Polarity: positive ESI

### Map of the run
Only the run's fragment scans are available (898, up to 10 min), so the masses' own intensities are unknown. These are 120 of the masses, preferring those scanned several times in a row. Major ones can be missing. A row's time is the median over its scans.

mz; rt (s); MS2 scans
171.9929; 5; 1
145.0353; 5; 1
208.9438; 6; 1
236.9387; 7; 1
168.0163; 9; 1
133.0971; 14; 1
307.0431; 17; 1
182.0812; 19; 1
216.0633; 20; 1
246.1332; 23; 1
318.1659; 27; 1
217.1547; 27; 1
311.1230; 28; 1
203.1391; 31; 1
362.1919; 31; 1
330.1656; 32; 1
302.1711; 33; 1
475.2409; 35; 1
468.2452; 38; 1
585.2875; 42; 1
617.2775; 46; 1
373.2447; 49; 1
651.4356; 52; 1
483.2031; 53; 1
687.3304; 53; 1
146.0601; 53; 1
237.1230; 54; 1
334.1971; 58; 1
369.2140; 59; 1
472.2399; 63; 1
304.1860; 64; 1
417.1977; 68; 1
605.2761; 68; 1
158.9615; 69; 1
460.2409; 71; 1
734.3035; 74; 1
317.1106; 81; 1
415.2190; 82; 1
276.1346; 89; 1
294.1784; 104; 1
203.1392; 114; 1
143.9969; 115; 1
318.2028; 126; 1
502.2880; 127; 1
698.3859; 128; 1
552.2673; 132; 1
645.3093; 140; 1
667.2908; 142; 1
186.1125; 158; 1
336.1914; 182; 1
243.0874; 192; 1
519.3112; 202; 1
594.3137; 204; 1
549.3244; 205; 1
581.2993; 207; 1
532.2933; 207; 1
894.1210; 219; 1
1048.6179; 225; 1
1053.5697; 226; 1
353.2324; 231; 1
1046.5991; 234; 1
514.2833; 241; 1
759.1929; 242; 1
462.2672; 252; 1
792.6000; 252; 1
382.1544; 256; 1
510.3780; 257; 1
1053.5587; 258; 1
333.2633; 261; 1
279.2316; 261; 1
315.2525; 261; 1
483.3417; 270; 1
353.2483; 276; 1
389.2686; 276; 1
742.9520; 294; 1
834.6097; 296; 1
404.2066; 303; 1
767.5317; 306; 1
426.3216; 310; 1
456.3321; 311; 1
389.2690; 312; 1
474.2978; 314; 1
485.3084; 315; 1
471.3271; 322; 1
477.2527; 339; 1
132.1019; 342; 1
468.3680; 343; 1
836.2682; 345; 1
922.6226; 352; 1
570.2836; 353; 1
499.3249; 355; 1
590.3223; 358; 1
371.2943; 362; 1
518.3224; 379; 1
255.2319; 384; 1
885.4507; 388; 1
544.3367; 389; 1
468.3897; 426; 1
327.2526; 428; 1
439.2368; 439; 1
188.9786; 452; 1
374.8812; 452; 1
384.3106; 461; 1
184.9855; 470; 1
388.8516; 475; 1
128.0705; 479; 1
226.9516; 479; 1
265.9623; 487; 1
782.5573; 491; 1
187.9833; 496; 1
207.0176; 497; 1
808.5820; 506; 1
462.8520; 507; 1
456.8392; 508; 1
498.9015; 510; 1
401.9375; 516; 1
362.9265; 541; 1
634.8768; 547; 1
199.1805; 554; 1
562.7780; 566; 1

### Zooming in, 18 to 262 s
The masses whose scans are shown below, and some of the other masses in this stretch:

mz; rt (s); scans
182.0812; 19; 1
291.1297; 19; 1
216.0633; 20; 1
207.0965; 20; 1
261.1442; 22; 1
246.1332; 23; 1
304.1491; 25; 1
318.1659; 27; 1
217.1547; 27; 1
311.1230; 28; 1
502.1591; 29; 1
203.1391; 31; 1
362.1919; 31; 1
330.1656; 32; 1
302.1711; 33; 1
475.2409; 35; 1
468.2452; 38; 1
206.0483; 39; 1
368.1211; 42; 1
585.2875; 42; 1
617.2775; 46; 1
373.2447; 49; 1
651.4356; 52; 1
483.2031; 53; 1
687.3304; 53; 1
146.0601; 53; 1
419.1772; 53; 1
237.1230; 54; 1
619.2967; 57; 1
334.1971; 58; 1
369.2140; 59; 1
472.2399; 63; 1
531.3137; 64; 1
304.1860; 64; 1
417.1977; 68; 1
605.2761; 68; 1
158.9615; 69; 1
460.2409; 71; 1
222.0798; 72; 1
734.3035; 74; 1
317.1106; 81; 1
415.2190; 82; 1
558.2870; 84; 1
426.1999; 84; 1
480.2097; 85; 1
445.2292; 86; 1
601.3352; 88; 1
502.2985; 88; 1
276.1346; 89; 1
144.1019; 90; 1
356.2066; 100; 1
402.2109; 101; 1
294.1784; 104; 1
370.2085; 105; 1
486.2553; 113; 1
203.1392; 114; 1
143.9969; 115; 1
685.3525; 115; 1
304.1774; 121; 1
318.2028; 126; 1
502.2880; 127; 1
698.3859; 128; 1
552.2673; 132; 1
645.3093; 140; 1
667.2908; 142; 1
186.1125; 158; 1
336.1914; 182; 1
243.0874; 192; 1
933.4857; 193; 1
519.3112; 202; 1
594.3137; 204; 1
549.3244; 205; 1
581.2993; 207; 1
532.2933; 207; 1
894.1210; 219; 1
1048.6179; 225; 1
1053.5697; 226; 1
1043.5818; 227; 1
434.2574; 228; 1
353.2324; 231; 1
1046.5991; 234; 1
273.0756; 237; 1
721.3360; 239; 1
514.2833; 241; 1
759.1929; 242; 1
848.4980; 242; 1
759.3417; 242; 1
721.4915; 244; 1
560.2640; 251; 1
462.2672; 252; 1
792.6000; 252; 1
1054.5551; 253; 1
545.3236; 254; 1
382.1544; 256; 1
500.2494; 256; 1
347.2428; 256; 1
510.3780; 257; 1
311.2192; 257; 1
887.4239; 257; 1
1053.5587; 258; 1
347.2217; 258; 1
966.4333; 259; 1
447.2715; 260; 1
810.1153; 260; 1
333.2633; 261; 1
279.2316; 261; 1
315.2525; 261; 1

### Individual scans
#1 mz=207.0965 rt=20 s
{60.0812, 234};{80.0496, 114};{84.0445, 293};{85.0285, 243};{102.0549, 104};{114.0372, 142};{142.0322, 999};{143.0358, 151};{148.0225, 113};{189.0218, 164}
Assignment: Losses from the precursor: C3H9N to 148.0225. By mass alone: 102.0549 C4H8NO2+, 85.0285 C4H5O2+, 84.0445 C4H6NO+, 80.0496 C5H6N+, 60.0812 C3H10N+. Possible markers: 85.0285 (the acylcarnitine marker), 84.0445 (glutamate or glutamine fragment).

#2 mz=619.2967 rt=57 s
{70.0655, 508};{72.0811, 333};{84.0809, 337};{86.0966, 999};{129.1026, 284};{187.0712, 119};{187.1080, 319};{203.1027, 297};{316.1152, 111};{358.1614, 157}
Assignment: By mass alone: 129.1026 C6H13N2O+, 86.0966 C5H12N+, 84.0809 C5H10N+, 72.0811 C4H10N+, 70.0655 C4H8N+. Possible markers: 86.0966 (leucine or isoleucine immonium), 84.0809 (lysine or pipecolate immonium), 70.0655 (proline immonium).

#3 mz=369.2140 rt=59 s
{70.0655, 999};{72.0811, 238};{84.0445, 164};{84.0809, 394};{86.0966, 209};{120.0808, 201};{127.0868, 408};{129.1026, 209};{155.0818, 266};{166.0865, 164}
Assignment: By mass alone: 155.0818 C7H11N2O2+, 129.1026 C6H13N2O+, 127.0868 C6H11N2O+, 120.0808 C8H10N+, 86.0966 C5H12N+, 84.0809 C5H10N+, 84.0445 C4H6NO+, 72.0811 C4H10N+, 70.0655 C4H8N+. Possible markers: 120.0808 (phenylalanine immonium), 86.0966 (leucine or isoleucine immonium), 84.0809 (lysine or pipecolate immonium). Tentative formulas, best first: C17H29N4O5+, score 0.18.

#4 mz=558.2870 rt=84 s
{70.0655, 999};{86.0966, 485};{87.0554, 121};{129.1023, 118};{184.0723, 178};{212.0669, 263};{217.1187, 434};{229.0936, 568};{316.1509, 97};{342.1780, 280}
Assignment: By mass alone: 129.1023 C6H13N2O+, 87.0554 C3H7N2O+, 86.0966 C5H12N+, 70.0655 C4H8N+. Possible markers: 70.0655 (proline immonium).

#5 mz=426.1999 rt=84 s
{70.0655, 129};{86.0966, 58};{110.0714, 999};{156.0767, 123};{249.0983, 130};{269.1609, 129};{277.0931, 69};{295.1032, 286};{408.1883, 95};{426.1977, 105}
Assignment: By mass alone: 156.0767 C6H10N3O2+, 110.0714 C5H8N3+, 86.0966 C5H12N+, 70.0655 C4H8N+. Possible markers: 110.0714 (histidine immonium). Tentative formulas, best first: C18H28N5O7+, score 0.08.

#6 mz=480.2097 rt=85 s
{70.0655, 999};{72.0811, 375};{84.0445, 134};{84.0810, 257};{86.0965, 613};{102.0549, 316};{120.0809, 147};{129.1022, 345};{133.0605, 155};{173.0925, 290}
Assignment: Likely formula C21H29N5O8 ([M+H]+, ion C21H30N5O8+). This scan alone may not settle the call. Confidence 0.90.
Ranked candidates for C21H29N5O8 [M+H]+:
  CC(N)C(=O)NC(CCC(=O)O)C(=O)NC(CC(N)=O)C(=O)NC(Cc1ccccc1)C(=O)O (in silico) 0.14
  CC(NC(=O)C(N)CCC(=O)O)C(=O)NC(CC(N)=O)C(=O)NC(Cc1ccccc1)C(=O)O (in silico) 0.04
  none of these 0.82
Fragment ions:
  70.0655: C4H8N+
  72.0811: C4H10N+
  84.0445: C4H6NO+
  84.0810: C5H10N+
  86.0965: C5H12N+
  102.0549: C4H8NO2+
  120.0809: C8H10N+
  129.1022: C6H13N2O+
  133.0605: C4H9N2O3+
  173.0925: C7H13N2O3+

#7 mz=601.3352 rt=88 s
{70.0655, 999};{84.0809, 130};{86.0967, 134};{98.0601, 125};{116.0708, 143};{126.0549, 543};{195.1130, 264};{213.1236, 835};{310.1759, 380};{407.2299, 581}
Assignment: Likely O=C(O)C1CCCN1C(=O)C1CCCN1C(=O)C1CCCN1C(=O)C1CCCN1C(=O)C1CCCN1C(=O)C1CCCN1 or a close isomer (C30H44N6O7, [M+H]+). Confidence 0.73.
Fragment ions:
  70.0655: C4H8N+
  84.0809: C5H10N+
  86.0967: C5H12N+
  98.0601: C5H8NO+
  116.0708: C5H10NO2+
  126.0549: C6H8NO2+
  195.1130: C10H15N2O2+
  213.1236: C10H17N2O3+
  310.1759: C15H24N3O4+
  407.2299: C20H31N4O5+

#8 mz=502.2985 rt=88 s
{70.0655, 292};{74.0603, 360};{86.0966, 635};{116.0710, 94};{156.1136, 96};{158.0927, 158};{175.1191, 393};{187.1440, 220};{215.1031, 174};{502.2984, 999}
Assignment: Likely formula C21H39N7O7 ([M+H]+, ion C21H40N7O7+). Confidence 0.92. Class: Carboxylic acids and derivatives.
Fragment ions:
  70.0655: C4H8N+
  74.0603: C3H8NO+
  86.0966: C5H12N+
  116.0710: C5H10NO2+
  156.1136: C7H14N3O+
  158.0927: C6H12N3O2+
  175.1191: C6H15N4O2+
  187.1440: C9H19N2O2+
  215.1031: C9H15N2O4+
  502.2984: C21H40N7O7+ (precursor)

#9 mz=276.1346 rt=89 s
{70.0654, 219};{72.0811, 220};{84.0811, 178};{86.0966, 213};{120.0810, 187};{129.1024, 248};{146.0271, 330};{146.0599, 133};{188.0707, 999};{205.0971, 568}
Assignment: Likely Alanyl-tryptophan, CC(N)C(=O)NC(Cc1c[nH]c2ccccc12)C(=O)O or a close isomer (C14H17N3O3, [M+H]+). Confidence 0.76.
Fragment ions:
  70.0654: C4H8N+
  72.0811: C4H10N+
  84.0811: C5H10N+
  86.0966: C5H12N+
  120.0810: C8H10N+
  129.1024: C6H13N2O+
  146.0599: C9H8NO+
  188.0707: C11H10NO2+ loss of C3H8N2O
  205.0971: C11H13N2O2+ loss of C3H5NO

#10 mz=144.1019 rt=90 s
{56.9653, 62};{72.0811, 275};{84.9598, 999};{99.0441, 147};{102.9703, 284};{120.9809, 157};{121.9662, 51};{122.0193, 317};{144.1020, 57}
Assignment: Tentative composition C7H14NO2+. Some main peaks are unassigned, so the spectrum may be mixed.

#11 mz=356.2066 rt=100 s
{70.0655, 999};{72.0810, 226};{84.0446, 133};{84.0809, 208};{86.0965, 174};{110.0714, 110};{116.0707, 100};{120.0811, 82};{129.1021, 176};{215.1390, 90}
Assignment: By mass alone: 120.0811 C8H10N+, 116.0707 C5H10NO2+, 110.0714 C5H8N3+, 86.0965 C5H12N+, 84.0809 C5H10N+, 84.0446 C4H6NO+, 72.0810 C4H10N+, 70.0655 C4H8N+. Possible markers: 86.0965 (leucine or isoleucine immonium), 84.0809 (lysine or pipecolate immonium), 70.0655 (proline immonium).

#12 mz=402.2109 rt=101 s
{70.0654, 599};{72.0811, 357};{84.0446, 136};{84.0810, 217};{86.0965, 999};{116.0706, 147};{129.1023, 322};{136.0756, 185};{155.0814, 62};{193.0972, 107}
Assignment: By mass alone: 129.1023 C6H13N2O+, 116.0706 C5H10NO2+, 86.0965 C5H12N+, 84.0810 C5H10N+, 84.0446 C4H6NO+, 72.0811 C4H10N+, 70.0654 C4H8N+. Possible markers: 86.0965 (leucine or isoleucine immonium), 84.0810 (lysine or pipecolate immonium), 70.0654 (proline immonium).

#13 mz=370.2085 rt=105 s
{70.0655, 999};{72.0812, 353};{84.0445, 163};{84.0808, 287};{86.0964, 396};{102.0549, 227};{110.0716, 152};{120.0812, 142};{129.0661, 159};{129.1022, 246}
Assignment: Tentative composition C16H28N5O5+. This spectrum alone may not be enough to confirm it. Confidence 0.67.
Fragment ions:
  70.0655: C4H8N+
  72.0812: C4H10N+
  84.0445: C4H6NO+
  84.0808: C5H10N+
  86.0964: C5H12N+
  102.0549: C4H8NO2+
  110.0716: C5H8N3+
  120.0812: C8H10N+
  129.0661: C5H9N2O2+
  129.1022: C6H13N2O+

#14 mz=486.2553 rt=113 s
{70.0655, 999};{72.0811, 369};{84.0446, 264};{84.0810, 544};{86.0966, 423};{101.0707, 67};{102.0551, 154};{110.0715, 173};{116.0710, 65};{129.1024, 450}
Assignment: Tentative composition C21H36N5O8+. Confidence 0.75.
Fragment ions:
  70.0655: C4H8N+
  72.0811: C4H10N+
  84.0446: C4H6NO+
  84.0810: C5H10N+
  86.0966: C5H12N+
  101.0707: C4H9N2O+
  102.0551: C4H8NO2+
  110.0715: C5H8N3+
  116.0710: C5H10NO2+
  129.1024: C6H13N2O+

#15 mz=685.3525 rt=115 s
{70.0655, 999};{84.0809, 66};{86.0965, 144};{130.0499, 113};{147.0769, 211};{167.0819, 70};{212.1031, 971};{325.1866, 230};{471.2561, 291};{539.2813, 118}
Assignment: By mass alone: 167.0819 C8H11N2O2+, 147.0769 C5H11N2O3+, 130.0499 C5H8NO3+, 86.0965 C5H12N+, 84.0809 C5H10N+, 70.0655 C4H8N+. Possible markers: 70.0655 (proline immonium).

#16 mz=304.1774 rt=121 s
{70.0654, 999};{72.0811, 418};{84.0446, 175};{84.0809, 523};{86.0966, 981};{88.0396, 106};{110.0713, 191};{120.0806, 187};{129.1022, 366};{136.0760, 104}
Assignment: By mass alone: 129.1022 C6H13N2O+, 120.0806 C8H10N+, 110.0713 C5H8N3+, 88.0396 C3H6NO2+, 86.0966 C5H12N+, 84.0809 C5H10N+, 84.0446 C4H6NO+, 72.0811 C4H10N+, 70.0654 C4H8N+. Possible markers: 120.0806 (phenylalanine immonium), 110.0713 (histidine immonium), 86.0966 (leucine or isoleucine immonium). Tentative formulas, best first: C15H22N5O2+, score 0.17.

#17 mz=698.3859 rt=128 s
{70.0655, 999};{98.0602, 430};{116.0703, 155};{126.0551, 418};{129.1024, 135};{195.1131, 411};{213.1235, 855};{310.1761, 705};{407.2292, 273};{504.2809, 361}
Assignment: Likely O=C(O)C1CCCN1C(=O)C1CCCN1C(=O)C1CCCN1C(=O)C1CCCN1C(=O)C1CCCN1C(=O)C1CCCN1C(=O)C1CCCN1 or a close isomer (C35H51N7O8, [M+H]+). Confidence 0.72. Class: Carboxylic acids and derivatives.
Fragment ions:
  70.0655: C4H8N+
  98.0602: C5H8NO+
  116.0703: C5H10NO2+
  126.0551: C6H8NO2+
  129.1024: C6H13N2O+
  195.1131: C10H15N2O2+
  213.1235: C10H17N2O3+
  310.1761: C15H24N3O4+
  407.2292: C20H31N4O5+
  504.2809: C25H38N5O6+

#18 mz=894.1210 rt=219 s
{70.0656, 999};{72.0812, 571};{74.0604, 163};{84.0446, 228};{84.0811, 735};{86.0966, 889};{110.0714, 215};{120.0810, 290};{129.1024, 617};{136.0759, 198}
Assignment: By mass alone: 136.0759 C8H10NO+, 129.1024 C6H13N2O+, 120.0810 C8H10N+, 110.0714 C5H8N3+, 86.0966 C5H12N+, 84.0811 C5H10N+, 84.0446 C4H6NO+, 74.0604 C3H8NO+, 72.0812 C4H10N+, 70.0656 C4H8N+. Possible markers: 136.0759 (tyrosine immonium), 120.0810 (phenylalanine immonium), 110.0714 (histidine immonium).

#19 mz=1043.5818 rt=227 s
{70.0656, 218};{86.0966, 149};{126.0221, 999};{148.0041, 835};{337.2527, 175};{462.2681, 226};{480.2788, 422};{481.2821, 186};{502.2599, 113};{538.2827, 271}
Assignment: By mass alone: 86.0966 C5H12N+, 70.0656 C4H8N+. Possible markers: 70.0656 (proline immonium).

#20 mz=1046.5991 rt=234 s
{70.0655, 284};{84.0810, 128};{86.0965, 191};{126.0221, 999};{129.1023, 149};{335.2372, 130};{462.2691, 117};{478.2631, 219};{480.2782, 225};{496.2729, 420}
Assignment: By mass alone: 129.1023 C6H13N2O+, 86.0965 C5H12N+, 84.0810 C5H10N+, 70.0655 C4H8N+. Possible markers: 86.0965 (leucine or isoleucine immonium), 70.0655 (proline immonium).

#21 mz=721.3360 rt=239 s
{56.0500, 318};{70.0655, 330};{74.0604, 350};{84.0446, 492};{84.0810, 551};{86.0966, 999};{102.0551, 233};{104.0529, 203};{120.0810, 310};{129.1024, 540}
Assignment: By mass alone: 129.1024 C6H13N2O+, 120.0810 C8H10N+, 102.0551 C4H8NO2+, 86.0966 C5H12N+, 84.0810 C5H10N+, 84.0446 C4H6NO+, 74.0604 C3H8NO+, 70.0655 C4H8N+, 56.0500 C3H6N+. Possible markers: 120.0810 (phenylalanine immonium), 86.0966 (leucine or isoleucine immonium), 84.0810 (lysine or pipecolate immonium).

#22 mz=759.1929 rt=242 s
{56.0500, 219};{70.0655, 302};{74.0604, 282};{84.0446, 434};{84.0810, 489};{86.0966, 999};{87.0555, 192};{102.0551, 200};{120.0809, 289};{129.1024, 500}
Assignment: By mass alone: 129.1024 C6H13N2O+, 120.0809 C8H10N+, 102.0551 C4H8NO2+, 87.0555 C3H7N2O+, 86.0966 C5H12N+, 84.0810 C5H10N+, 84.0446 C4H6NO+, 74.0604 C3H8NO+, 70.0655 C4H8N+, 56.0500 C3H6N+. Possible markers: 120.0809 (phenylalanine immonium), 86.0966 (leucine or isoleucine immonium), 84.0810 (lysine or pipecolate immonium). Tentative formulas, best first: C31H39N2O18S+, score 0.33.

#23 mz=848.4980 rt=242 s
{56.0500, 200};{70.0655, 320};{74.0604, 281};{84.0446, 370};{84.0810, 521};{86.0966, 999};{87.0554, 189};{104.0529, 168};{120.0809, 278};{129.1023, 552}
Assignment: By mass alone: 129.1023 C6H13N2O+, 120.0809 C8H10N+, 87.0554 C3H7N2O+, 86.0966 C5H12N+, 84.0810 C5H10N+, 84.0446 C4H6NO+, 74.0604 C3H8NO+, 70.0655 C4H8N+, 56.0500 C3H6N+. Possible markers: 120.0809 (phenylalanine immonium), 86.0966 (leucine or isoleucine immonium), 84.0810 (lysine or pipecolate immonium).

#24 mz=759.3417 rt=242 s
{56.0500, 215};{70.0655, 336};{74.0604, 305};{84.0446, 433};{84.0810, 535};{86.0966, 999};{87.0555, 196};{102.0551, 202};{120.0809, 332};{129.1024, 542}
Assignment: By mass alone: 129.1024 C6H13N2O+, 120.0809 C8H10N+, 102.0551 C4H8NO2+, 87.0555 C3H7N2O+, 86.0966 C5H12N+, 84.0810 C5H10N+, 84.0446 C4H6NO+, 74.0604 C3H8NO+, 70.0655 C4H8N+, 56.0500 C3H6N+. Possible markers: 120.0809 (phenylalanine immonium), 86.0966 (leucine or isoleucine immonium), 84.0810 (lysine or pipecolate immonium).

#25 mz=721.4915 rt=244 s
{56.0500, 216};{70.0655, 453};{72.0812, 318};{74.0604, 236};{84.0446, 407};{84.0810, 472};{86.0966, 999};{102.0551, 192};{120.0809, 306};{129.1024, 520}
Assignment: By mass alone: 129.1024 C6H13N2O+, 120.0809 C8H10N+, 102.0551 C4H8NO2+, 86.0966 C5H12N+, 84.0810 C5H10N+, 84.0446 C4H6NO+, 74.0604 C3H8NO+, 72.0812 C4H10N+, 70.0655 C4H8N+, 56.0500 C3H6N+. Possible markers: 120.0809 (phenylalanine immonium), 86.0966 (leucine or isoleucine immonium), 84.0810 (lysine or pipecolate immonium).

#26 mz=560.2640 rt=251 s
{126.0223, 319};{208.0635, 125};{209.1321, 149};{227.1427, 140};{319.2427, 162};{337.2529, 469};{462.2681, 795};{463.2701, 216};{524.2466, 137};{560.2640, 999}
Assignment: Tentative formulas, best first: C28H43NNaO7S+, score 0.10.

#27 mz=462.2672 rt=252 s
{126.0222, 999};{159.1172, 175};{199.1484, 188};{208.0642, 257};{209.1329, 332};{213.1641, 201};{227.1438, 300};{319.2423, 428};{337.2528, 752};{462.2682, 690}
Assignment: Tentative composition C26H40NO4S+. Confidence 0.64.
Fragment ions:
  126.0222: C2H8NO3S+
  159.1172: C12H15+
  199.1484: C15H19+
  208.0642: C7H14NO4S+
  209.1329: C16H17+
  213.1641: C16H21+
  227.1438: C16H19O+
  319.2423: C24H31+
  337.2528: C24H33O+
  462.2682: C26H40NO4S+ (precursor)

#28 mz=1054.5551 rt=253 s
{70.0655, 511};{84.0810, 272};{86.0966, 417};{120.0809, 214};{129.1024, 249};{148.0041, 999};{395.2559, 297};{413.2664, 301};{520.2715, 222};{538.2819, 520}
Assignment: By mass alone: 129.1024 C6H13N2O+, 120.0809 C8H10N+, 86.0966 C5H12N+, 84.0810 C5H10N+, 70.0655 C4H8N+. Possible markers: 120.0809 (phenylalanine immonium), 86.0966 (leucine or isoleucine immonium), 84.0810 (lysine or pipecolate immonium).

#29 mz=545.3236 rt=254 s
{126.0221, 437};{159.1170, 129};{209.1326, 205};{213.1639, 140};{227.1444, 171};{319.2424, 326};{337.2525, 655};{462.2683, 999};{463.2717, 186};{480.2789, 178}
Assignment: Tentative composition C27H49N2O7S+. Confidence 0.59.
Fragment ions:
  126.0221: C2H8NO3S+
  159.1170: C12H15+
  213.1639: C16H21+
  462.2683: C26H40NO4S+
  480.2789: C26H42NO5S+

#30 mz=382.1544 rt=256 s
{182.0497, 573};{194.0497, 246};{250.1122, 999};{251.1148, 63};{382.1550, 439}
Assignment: [M+H]+ of C16H23N5O4S, probably CSc1nc(NCC=C(C)C)c2ncn(C3OC(CO)C(O)C3O)c2n1. Confidence 0.77.
Ranked candidates for C16H23N5O4S [M+H]+:
  CSc1nc(NCC=C(C)C)c2ncn(C3OC(CO)C(O)C3O)c2n1 0.77
  none of these 0.23
Fragment ions:
  182.0497: C6H8N5S+
  194.0497: C7H8N5S+
  250.1122: C11H16N5S+
  382.1550: C16H24N5O4S+ (precursor)

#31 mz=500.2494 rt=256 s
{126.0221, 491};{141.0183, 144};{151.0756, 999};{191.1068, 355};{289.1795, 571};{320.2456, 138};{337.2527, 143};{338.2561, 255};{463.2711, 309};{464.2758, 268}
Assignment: Likely formula C24H34O10 ([M+NH4]+, ion C24H38NO10+). Confidence 0.70.
Fragment ions:
  141.0183: C6H5O4+
  151.0756: C9H11O2+
  191.1068: C12H15O2+
  289.1795: C18H25O3+

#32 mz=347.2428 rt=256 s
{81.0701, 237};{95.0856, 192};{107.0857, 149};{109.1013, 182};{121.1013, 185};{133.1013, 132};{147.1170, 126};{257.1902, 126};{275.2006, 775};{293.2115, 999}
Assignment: Likely formula C18H34O6 ([M+H]+, ion C18H35O6+). Confidence 1.00.
Fragment ions:
  81.0701: C6H9+
  95.0856: C7H11+
  107.0857: C8H11+
  109.1013: C8H13+
  121.1013: C9H13+
  133.1013: C10H13+
  147.1170: C11H15+
  257.1902: C18H25O+
  275.2006: C18H27O2+
  293.2115: C18H29O3+ loss of 3 H2O

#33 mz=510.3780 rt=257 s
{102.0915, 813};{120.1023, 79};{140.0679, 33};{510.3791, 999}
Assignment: By mass alone: 120.1023 C5H14NO2+, 102.0915 C5H12NO+.

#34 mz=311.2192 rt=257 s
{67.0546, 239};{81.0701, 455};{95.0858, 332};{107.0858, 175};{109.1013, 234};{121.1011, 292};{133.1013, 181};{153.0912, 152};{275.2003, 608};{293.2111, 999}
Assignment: By mass alone: 109.1013 C8H13+, 107.0858 C8H11+, 95.0858 C7H11+, 81.0701 C6H9+, 67.0546 C5H7+.

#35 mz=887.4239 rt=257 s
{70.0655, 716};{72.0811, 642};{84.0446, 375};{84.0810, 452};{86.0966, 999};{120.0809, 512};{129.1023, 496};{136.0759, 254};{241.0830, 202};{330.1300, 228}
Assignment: By mass alone: 136.0759 C8H10NO+, 129.1023 C6H13N2O+, 120.0809 C8H10N+, 86.0966 C5H12N+, 84.0810 C5H10N+, 84.0446 C4H6NO+, 72.0811 C4H10N+, 70.0655 C4H8N+. Possible markers: 136.0759 (tyrosine immonium), 120.0809 (phenylalanine immonium), 86.0966 (leucine or isoleucine immonium).

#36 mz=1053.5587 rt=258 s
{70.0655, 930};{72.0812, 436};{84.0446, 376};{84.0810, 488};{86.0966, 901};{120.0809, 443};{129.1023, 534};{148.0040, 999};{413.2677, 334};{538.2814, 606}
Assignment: By mass alone: 129.1023 C6H13N2O+, 120.0809 C8H10N+, 86.0966 C5H12N+, 84.0810 C5H10N+, 84.0446 C4H6NO+, 72.0812 C4H10N+, 70.0655 C4H8N+. Possible markers: 120.0809 (phenylalanine immonium), 86.0966 (leucine or isoleucine immonium), 84.0810 (lysine or pipecolate immonium).

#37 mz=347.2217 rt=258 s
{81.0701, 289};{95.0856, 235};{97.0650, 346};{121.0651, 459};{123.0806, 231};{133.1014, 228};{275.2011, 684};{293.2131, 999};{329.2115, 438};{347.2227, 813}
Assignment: [M+H]+ of C21H30O4; best candidate, uncertain: Corticosterone, CC12CCC(=O)C=C1CCC1C2C(O)CC2(C)C(C(=O)CO)CCC12. Confidence 0.53.
Ranked candidates for C21H30O4 [M+H]+:
  Corticosterone, CC12CCC(=O)C=C1CCC1C2C(O)CC2(C)C(C(=O)CO)CCC12 0.53
  CC12CCC(=O)C=C1CCC1(C)C3CCC(C(=O)CO)C3CC(O)C21 0.09
  2beta,21-Dihydroxypregn-4-ene-3,20-dione, CC12CC(O)C(=O)C=C1CCC1C2CCC2(C)C(C(=O)CO)CCC12 0.08
  CC12CCC3(O)C(CCC4=CC(=O)CCC43C)C1CCC2C(=O)CO 0.08
  none of these 0.22
Fragment ions:
  81.0701: C6H9+
  95.0856: C7H11+
  97.0650: C6H9O+
  121.0651: C8H9O+
  123.0806: C8H11O+
  133.1014: C10H13+
  275.2011: C18H27O2+ loss of C3H4O2
  329.2115: C21H29O3+ loss of H2O
  347.2227: C21H31O4+ (precursor)

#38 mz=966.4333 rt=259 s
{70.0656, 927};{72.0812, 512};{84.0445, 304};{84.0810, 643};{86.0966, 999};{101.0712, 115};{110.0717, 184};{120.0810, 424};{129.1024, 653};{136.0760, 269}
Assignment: By mass alone: 136.0760 C8H10NO+, 129.1024 C6H13N2O+, 120.0810 C8H10N+, 101.0712 C4H9N2O+, 86.0966 C5H12N+, 84.0810 C5H10N+, 84.0445 C4H6NO+, 72.0812 C4H10N+, 70.0656 C4H8N+. Possible markers: 136.0760 (tyrosine immonium), 120.0810 (phenylalanine immonium), 86.0966 (leucine or isoleucine immonium).

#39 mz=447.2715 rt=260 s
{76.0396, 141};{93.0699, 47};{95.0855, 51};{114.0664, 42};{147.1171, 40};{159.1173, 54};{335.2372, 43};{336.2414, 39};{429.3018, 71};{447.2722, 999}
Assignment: Tentative composition C24H40NaO6+. This scan alone may not settle the call. Confidence 0.84.
Fragment ions:
  93.0699: C7H9+
  95.0855: C7H11+
  147.1171: C11H15+
  159.1173: C12H15+
  447.2722: C24H40NaO6+ (precursor)

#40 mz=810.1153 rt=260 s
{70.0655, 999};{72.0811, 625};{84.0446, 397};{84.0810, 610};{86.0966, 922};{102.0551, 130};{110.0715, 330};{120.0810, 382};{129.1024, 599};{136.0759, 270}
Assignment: By mass alone: 136.0759 C8H10NO+, 129.1024 C6H13N2O+, 120.0810 C8H10N+, 110.0715 C5H8N3+, 102.0551 C4H8NO2+, 86.0966 C5H12N+, 84.0810 C5H10N+, 84.0446 C4H6NO+, 72.0811 C4H10N+, 70.0655 C4H8N+. Possible markers: 136.0759 (tyrosine immonium), 120.0810 (phenylalanine immonium), 110.0715 (histidine immonium).

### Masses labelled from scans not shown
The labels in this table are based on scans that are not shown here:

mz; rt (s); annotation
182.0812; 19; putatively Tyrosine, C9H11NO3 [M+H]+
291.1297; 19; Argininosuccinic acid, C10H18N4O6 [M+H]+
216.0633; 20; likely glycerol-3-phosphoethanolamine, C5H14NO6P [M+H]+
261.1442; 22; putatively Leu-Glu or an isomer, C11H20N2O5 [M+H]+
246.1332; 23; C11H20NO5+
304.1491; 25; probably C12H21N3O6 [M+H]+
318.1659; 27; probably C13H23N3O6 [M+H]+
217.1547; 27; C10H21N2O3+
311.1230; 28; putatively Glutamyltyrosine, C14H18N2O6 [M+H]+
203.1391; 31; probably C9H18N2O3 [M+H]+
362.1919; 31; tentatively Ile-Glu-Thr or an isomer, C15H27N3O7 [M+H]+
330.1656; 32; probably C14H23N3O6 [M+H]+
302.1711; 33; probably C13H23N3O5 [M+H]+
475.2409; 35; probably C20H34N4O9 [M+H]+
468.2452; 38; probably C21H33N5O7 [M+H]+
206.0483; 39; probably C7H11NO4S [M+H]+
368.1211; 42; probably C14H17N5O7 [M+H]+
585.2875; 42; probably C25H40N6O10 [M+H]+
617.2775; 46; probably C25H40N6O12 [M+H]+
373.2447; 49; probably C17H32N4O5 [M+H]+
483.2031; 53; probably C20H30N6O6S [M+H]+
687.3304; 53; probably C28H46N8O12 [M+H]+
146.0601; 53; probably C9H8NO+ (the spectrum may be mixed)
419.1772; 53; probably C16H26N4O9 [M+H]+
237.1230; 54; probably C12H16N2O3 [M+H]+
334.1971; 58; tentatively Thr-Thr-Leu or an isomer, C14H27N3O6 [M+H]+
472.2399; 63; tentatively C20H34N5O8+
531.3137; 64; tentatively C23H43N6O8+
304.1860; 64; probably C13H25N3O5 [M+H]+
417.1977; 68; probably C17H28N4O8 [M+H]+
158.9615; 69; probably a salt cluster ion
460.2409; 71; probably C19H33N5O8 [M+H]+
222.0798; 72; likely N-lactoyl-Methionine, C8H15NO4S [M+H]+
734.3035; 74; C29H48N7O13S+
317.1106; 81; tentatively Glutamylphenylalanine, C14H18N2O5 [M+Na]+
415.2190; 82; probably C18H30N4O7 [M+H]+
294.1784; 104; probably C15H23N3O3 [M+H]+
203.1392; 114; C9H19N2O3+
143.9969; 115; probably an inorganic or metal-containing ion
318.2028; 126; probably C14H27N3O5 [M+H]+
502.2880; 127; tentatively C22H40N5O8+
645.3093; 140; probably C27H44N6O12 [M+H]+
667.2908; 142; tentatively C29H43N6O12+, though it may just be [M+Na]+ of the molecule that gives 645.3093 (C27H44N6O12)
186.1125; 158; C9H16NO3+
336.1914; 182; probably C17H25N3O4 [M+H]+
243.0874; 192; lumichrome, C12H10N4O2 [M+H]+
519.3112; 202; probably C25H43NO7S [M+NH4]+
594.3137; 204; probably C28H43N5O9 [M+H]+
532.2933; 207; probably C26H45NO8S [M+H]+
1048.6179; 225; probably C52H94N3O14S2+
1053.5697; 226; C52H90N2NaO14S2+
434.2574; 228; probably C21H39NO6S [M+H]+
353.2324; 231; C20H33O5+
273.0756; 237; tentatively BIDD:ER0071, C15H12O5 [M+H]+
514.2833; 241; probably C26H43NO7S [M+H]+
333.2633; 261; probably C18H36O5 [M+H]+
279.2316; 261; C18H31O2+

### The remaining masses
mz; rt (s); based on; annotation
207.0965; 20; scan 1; no label
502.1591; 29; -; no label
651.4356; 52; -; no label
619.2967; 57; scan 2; no label
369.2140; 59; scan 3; no label
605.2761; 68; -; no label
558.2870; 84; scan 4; no label
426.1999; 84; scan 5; no label
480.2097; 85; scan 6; probably C21H29N5O8 [M+H]+
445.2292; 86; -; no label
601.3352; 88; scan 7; likely O=C(O)C1CCCN1C(=O)C1CCCN1C(=O)C1CCCN1C(=O)C1CCCN1C(=O)C1CCCN1C(=O)C1CCCN1 or an isomer, C30H44N6O7 [M+H]+, usually a lab contaminant
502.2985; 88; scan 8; probably C21H39N7O7 [M+H]+
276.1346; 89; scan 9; likely Alanyl-tryptophan or an isomer, C14H17N3O3 [M+H]+
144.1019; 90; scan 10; tentatively C7H14NO2+ (the spectrum may be mixed)
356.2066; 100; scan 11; no label
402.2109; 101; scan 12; no label
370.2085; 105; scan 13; tentatively C16H28N5O5+
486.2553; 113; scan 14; tentatively C21H36N5O8+
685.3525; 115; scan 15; no label
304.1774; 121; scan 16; no label
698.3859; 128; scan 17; likely O=C(O)C1CCCN1C(=O)C1CCCN1C(=O)C1CCCN1C(=O)C1CCCN1C(=O)C1CCCN1C(=O)C1CCCN1C(=O)C1CCCN1 or an isomer, C35H51N7O8 [M+H]+
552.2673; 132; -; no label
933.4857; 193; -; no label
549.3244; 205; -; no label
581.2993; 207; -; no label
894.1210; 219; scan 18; no label
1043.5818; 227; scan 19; no label
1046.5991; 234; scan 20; no label
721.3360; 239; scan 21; no label
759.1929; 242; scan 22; no label
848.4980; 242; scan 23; no label
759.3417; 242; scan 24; no label
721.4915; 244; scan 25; no label
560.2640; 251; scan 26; no label
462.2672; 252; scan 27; tentatively C26H40NO4S+
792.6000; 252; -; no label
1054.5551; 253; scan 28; no label
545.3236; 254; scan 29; tentatively C27H49N2O7S+
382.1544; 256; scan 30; likely CSc1nc(NCC=C(C)C)c2ncn(C3OC(CO)C(O)C3O)c2n1, C16H23N5O4S [M+H]+
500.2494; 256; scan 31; probably C24H34O10 [M+NH4]+
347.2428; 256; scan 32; probably C18H34O6 [M+H]+
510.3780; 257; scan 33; no label
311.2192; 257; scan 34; no label
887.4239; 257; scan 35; no label
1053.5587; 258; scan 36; no label
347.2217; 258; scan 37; tentatively Corticosterone, C21H30O4 [M+H]+
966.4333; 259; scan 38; no label
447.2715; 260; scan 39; tentatively C24H40NaO6+
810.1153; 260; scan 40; no label
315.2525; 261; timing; probably [M+H-H2O]+ of the molecule that gives 333.2633 (C18H36O5)

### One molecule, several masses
- At 261 s, 2 masses probably come from one molecule, C18H36O5: 333.2633 [M+H]+ and 315.2525 [M+H-H2O]+.